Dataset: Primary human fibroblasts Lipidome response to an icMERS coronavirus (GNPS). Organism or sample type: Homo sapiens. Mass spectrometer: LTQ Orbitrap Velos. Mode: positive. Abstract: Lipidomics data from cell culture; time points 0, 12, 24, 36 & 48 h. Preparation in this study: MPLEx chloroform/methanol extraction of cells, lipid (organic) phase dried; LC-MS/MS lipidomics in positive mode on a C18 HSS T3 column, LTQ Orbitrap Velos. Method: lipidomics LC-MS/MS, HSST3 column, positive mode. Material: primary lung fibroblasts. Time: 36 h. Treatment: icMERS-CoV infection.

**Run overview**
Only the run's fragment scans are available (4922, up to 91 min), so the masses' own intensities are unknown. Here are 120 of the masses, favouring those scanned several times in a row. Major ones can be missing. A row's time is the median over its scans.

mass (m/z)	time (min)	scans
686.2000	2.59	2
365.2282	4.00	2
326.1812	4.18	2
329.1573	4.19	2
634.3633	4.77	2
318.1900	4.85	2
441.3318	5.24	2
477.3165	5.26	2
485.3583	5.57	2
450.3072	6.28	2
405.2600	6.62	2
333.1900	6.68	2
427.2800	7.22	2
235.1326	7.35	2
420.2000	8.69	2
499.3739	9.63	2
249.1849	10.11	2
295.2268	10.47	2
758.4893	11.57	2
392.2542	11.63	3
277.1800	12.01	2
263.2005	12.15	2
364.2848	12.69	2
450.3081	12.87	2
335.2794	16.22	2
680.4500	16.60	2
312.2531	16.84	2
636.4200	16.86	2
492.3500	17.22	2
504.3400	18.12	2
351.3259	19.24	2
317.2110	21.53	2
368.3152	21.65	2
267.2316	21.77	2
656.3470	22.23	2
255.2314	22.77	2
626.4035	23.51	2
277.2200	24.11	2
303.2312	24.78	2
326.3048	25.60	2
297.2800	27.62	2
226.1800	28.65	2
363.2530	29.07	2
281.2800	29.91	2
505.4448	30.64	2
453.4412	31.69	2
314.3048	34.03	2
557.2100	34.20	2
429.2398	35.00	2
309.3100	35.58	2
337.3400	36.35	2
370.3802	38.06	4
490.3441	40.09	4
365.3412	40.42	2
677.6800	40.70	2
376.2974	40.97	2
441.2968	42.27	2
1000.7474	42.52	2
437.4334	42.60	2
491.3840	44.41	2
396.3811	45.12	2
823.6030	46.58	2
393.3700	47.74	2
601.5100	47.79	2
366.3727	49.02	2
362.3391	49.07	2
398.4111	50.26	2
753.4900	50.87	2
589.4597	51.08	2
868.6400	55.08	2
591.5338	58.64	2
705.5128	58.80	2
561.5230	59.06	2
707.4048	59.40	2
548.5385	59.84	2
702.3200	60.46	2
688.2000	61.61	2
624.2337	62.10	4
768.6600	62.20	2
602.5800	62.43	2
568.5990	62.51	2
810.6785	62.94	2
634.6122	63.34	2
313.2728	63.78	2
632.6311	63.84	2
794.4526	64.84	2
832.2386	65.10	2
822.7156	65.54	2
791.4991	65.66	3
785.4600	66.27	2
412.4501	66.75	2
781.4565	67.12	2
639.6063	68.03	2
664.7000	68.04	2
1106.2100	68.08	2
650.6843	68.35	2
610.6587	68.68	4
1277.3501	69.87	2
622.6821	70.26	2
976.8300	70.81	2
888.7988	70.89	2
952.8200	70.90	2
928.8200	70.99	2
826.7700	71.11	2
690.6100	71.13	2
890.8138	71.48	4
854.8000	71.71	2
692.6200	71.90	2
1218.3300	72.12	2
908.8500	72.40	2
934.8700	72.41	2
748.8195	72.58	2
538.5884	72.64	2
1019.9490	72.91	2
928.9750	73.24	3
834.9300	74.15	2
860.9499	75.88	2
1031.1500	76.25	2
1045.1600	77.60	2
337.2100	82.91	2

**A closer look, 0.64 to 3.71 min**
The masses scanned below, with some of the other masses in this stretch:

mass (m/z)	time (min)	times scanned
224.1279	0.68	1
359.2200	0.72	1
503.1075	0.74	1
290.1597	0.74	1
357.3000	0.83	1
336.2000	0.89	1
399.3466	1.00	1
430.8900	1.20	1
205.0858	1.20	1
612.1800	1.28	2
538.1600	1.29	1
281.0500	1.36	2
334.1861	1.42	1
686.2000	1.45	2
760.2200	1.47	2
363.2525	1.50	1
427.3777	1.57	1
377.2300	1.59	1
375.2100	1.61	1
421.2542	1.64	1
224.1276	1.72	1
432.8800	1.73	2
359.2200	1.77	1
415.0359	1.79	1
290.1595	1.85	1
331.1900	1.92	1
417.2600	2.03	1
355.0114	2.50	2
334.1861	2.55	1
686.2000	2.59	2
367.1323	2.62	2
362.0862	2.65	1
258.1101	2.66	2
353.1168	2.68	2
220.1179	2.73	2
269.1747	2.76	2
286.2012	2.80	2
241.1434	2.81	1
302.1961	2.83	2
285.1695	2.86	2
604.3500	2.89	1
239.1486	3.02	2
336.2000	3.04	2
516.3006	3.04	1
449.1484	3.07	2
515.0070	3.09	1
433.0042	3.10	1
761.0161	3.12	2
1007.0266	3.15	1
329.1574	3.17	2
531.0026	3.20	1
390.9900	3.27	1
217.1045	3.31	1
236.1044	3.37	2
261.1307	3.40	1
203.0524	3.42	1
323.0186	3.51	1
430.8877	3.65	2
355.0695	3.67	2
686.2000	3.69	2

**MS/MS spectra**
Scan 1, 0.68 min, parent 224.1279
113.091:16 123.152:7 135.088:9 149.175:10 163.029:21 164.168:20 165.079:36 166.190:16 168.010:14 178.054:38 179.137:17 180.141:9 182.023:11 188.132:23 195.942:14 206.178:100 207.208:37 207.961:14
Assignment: Best ion formula, uncertain: C12H18NO3+. Much of the strong signal is not assigned to this ion.

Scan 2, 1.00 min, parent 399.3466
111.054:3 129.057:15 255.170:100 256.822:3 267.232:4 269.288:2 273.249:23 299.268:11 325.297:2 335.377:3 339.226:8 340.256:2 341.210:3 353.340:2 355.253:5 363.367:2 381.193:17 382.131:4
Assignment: Composition C24H47O4+; not identified further. A better scan would help confirm this. Much of the strong signal is not assigned to this ion.

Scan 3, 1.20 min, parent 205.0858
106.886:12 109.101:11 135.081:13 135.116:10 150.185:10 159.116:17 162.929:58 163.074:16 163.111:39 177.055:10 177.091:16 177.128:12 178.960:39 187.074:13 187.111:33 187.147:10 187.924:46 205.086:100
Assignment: Best ion formula, uncertain: C12H13O3+. A better scan would help confirm this.

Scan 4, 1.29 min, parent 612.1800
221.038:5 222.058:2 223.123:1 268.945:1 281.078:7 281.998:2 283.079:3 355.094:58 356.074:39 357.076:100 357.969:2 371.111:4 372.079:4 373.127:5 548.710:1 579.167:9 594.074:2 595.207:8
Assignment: Likely siloxane background ion. A better scan would help confirm this.

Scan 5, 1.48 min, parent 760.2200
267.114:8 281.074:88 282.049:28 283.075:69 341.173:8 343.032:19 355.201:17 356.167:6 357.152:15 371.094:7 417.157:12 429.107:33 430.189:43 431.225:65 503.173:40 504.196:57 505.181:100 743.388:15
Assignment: Likely siloxane background ion. A better scan would help confirm this.

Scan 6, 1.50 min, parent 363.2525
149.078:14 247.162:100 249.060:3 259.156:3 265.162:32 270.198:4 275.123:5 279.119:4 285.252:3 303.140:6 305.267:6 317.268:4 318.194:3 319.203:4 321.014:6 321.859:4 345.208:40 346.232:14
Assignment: Best ion formula, uncertain: C22H35O4+. A better scan would help confirm this. Much of the strong signal is not assigned to this ion.

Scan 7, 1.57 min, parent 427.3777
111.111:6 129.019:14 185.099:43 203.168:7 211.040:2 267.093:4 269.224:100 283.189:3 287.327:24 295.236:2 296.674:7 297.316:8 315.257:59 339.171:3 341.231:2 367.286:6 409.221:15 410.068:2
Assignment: Best ion formula, uncertain: C26H51O4+. A better scan would help confirm this. Much of the strong signal is not assigned to this ion.

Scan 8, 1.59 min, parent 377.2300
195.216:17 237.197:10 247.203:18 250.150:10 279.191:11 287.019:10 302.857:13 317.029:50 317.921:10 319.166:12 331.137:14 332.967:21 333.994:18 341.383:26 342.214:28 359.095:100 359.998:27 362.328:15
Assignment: Best ion formula, uncertain: C20H34NaO5+. A better scan would help confirm this. Much of the strong signal is not assigned to this ion.

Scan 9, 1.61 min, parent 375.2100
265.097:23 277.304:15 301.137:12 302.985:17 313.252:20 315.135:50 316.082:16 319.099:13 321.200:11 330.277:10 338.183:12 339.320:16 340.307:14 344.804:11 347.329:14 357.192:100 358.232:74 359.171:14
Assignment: Best ion formula, uncertain: C20H32NaO5+. A better scan would help confirm this. Much of the strong signal is not assigned to this ion.

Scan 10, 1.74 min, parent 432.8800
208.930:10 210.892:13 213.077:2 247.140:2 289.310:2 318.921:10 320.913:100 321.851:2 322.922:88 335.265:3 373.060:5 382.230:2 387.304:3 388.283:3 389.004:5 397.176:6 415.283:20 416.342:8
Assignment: Likely inorganic or metal-containing ion. A better scan would help confirm this.

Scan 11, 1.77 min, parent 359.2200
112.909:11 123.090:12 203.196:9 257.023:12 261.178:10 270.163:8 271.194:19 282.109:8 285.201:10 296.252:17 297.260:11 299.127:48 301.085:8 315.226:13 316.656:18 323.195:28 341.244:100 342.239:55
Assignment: Best ion formula, uncertain: C22H31O4+. A better scan would help confirm this. Much of the strong signal is not assigned to this ion.

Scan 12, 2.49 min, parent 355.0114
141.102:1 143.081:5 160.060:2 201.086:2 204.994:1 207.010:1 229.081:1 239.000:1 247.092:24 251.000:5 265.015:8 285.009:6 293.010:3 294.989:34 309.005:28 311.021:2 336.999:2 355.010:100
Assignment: Losses from the precursor: CH2O2 to 309.005, C2H4O2 to 294.989.

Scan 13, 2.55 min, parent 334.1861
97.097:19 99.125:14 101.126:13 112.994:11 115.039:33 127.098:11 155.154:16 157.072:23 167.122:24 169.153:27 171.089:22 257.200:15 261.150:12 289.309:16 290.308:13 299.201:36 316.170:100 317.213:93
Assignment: Fragments with one fitting formula: 155.154 C9H19N2+, 115.039 C5H7O3+.

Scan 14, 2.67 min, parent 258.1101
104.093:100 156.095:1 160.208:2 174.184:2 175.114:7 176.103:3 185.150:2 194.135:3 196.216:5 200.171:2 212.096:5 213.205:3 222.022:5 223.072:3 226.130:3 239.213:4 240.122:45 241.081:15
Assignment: Best ion formula, uncertain: C8H21NO6P+. A better scan would help confirm this.

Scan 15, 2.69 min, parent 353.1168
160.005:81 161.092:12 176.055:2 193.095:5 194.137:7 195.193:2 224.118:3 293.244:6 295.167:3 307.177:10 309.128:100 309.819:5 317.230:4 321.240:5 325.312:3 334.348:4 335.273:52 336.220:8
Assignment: [M+H]+ of C16H20N2O5S; best candidate, uncertain: Benzylpenicilloic acid, CC1(C)SC(C(NC(=O)Cc2ccccc2)C(=O)O)NC1C(=O)O. Likely class: Carboxylic acids and derivatives. A better scan would help confirm this.
Peaks: 309.128: C15H21N2O3S+ (loss of CO2); 161.092: C6H13N2O3+; 160.005: C5H6NO3S+
Candidates for C16H20N2O5S [M+H]+, with the chance of each: Benzylpenicilloic acid, CC1(C)SC(C(NC(=O)Cc2ccccc2)C(=O)O)NC1C(=O)O: 0.65; CC1(C)C(C(=O)O)N2C(=O)C(NC(=O)Cc3ccccc3)C2[SH]1O: 0.06; not listed: 0.29

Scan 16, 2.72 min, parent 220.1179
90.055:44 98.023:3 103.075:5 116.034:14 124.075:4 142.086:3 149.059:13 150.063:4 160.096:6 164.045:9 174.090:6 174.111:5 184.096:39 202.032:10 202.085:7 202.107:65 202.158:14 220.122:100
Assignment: [M+H]+ of C9H17NO5. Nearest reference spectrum pantothenic acid, CC(C)(CO)C(O)C(O)=NCCC(=O)O; the fit is partial, so an isomer is as likely.
Peaks: 202.107: C9H16NO4+ (loss of H2O); 184.096: C9H14NO3+ (loss of 2 H2O); 174.111: C8H16NO3+ (loss of CH2O2); 160.096: C7H14NO3+ (loss of C2H4O2); 142.086: C7H12NO2+ (loss of C2H6O3); 124.075: C7H10NO+; 116.034: C4H6NO3+; 103.075: C5H11O2+; 98.023: C4H4NO2+; 90.055: C3H8NO2+

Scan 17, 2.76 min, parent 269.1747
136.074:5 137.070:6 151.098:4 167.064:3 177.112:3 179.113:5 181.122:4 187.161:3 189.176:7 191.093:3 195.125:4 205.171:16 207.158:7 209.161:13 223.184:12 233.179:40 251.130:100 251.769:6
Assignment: Composition C15H25O4+; not identified further. A better scan would help confirm this. Much of the strong signal is not assigned to this ion.

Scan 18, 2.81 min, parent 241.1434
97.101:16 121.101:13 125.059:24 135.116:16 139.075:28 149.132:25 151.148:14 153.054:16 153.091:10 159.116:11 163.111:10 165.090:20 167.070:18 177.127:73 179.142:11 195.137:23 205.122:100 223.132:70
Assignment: Ion C13H21O4+, likely [M+H]+ of C13H20O4; structure open.
Peaks: 223.132: C13H19O3+ (loss of H2O); 205.122: C13H17O2+ (loss of 2 H2O); 195.137: C12H19O2+ (loss of CH2O2); 179.142: C12H19O+ (loss of CH2O3); 177.127: C12H17O+ (loss of CH2O2 + H2O); 167.070: C9H11O3+ (loss of C4H10O); 165.090: C10H13O2+ (loss of C3H8O2); 163.111: C11H15O+ (loss of C2H6O3); 159.116: C12H15+; 153.091: C9H13O2+ (loss of C4H8O2); 153.054: C8H9O3+ (loss of C5H12O); 151.148: C11H19+ (loss of C2H2O4); 149.132: C11H17+ (loss of C2H4O4); 139.075: C8H11O2+; 135.116: C10H15+; 125.059: C7H9O2+; 121.101: C9H13+; 97.101: C7H13+

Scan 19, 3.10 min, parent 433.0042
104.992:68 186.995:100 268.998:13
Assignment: Probably not a sample metabolite as such: salt cluster ion, C10H15O10Na6+.

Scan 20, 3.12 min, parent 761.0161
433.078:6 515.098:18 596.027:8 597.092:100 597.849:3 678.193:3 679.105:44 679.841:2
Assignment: Probably not a sample metabolite as such: salt cluster ion, C18H27O18Na10+. A better scan would help confirm this.

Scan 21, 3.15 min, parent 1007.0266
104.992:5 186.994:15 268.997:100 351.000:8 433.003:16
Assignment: Probably not a sample metabolite as such: salt cluster ion, C24H36O24Na13+.

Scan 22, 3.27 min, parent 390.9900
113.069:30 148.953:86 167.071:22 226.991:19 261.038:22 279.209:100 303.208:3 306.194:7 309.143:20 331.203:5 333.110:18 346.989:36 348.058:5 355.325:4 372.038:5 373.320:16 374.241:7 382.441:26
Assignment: Likely inorganic or metal-containing ion. A better scan would help confirm this.

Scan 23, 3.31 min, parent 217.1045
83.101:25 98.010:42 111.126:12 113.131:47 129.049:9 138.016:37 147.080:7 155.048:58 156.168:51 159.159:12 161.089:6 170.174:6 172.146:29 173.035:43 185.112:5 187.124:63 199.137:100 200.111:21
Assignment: Fragments with one fitting formula: 113.131 C8H17+.

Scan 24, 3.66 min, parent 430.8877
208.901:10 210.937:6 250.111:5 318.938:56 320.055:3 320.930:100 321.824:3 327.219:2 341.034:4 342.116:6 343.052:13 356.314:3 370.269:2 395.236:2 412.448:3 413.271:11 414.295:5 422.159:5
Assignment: Likely inorganic or metal-containing ion. A better scan would help confirm this.

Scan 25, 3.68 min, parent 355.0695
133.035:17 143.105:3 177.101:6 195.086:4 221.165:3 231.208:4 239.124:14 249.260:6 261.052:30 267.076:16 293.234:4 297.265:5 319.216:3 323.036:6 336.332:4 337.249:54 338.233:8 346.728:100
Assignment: Likely siloxane background ion. A better scan would help confirm this.

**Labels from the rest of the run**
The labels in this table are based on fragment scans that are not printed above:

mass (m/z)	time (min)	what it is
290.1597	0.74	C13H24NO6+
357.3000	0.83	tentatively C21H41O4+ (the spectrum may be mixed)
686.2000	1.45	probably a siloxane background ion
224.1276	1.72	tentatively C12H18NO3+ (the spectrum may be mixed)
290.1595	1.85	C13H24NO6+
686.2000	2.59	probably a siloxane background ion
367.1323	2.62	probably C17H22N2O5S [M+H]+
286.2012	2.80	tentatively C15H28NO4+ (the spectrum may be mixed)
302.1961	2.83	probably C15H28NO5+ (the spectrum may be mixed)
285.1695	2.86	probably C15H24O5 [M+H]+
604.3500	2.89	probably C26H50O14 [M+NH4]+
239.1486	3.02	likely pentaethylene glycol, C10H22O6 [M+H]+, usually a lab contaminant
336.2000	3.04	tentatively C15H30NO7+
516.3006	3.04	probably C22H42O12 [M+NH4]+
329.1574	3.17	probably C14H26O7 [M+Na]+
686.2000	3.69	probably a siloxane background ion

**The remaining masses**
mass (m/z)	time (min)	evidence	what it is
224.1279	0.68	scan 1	tentatively C12H18NO3+ (the spectrum may be mixed)
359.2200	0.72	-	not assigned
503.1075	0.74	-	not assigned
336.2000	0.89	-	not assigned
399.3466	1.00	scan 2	probably C24H47O4+ (the spectrum may be mixed)
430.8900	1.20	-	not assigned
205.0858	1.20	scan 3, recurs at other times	tentatively C12H13O3+ (perhaps background, or a peak's tail)
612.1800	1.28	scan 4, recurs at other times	probably a siloxane background ion (perhaps background, or a peak's tail)
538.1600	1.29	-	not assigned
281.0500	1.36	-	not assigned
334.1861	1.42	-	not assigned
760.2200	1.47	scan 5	probably a siloxane background ion
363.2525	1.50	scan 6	tentatively C22H35O4+ (the spectrum may be mixed)
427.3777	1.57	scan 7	tentatively C26H51O4+ (the spectrum may be mixed)
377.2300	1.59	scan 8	tentatively C20H34NaO5+ (the spectrum may be mixed)
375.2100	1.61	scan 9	tentatively C20H32NaO5+ (the spectrum may be mixed)
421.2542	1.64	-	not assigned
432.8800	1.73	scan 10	probably an inorganic or metal-containing ion
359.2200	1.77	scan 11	tentatively C22H31O4+ (the spectrum may be mixed)
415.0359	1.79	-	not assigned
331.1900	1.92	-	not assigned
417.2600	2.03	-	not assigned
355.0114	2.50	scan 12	not assigned
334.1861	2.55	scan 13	not assigned
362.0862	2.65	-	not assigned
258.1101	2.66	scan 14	tentatively C8H21NO6P+
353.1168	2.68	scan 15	tentatively Benzylpenicilloic acid, C16H20N2O5S [M+H]+
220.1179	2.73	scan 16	tentatively pantothenic acid or an isomer, C9H17NO5 [M+H]+
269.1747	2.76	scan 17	probably C15H25O4+ (the spectrum may be mixed)
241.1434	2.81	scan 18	probably C13H20O4 [M+H]+
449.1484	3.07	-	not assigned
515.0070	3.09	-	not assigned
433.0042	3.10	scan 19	probably a salt cluster ion
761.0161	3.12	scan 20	probably a salt cluster ion
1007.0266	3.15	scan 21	probably a salt cluster ion
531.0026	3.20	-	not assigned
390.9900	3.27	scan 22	probably an inorganic or metal-containing ion
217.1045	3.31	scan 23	not assigned
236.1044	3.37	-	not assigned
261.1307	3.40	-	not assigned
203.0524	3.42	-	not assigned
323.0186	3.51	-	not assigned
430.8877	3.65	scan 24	probably an inorganic or metal-containing ion
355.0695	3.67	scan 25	probably a siloxane background ion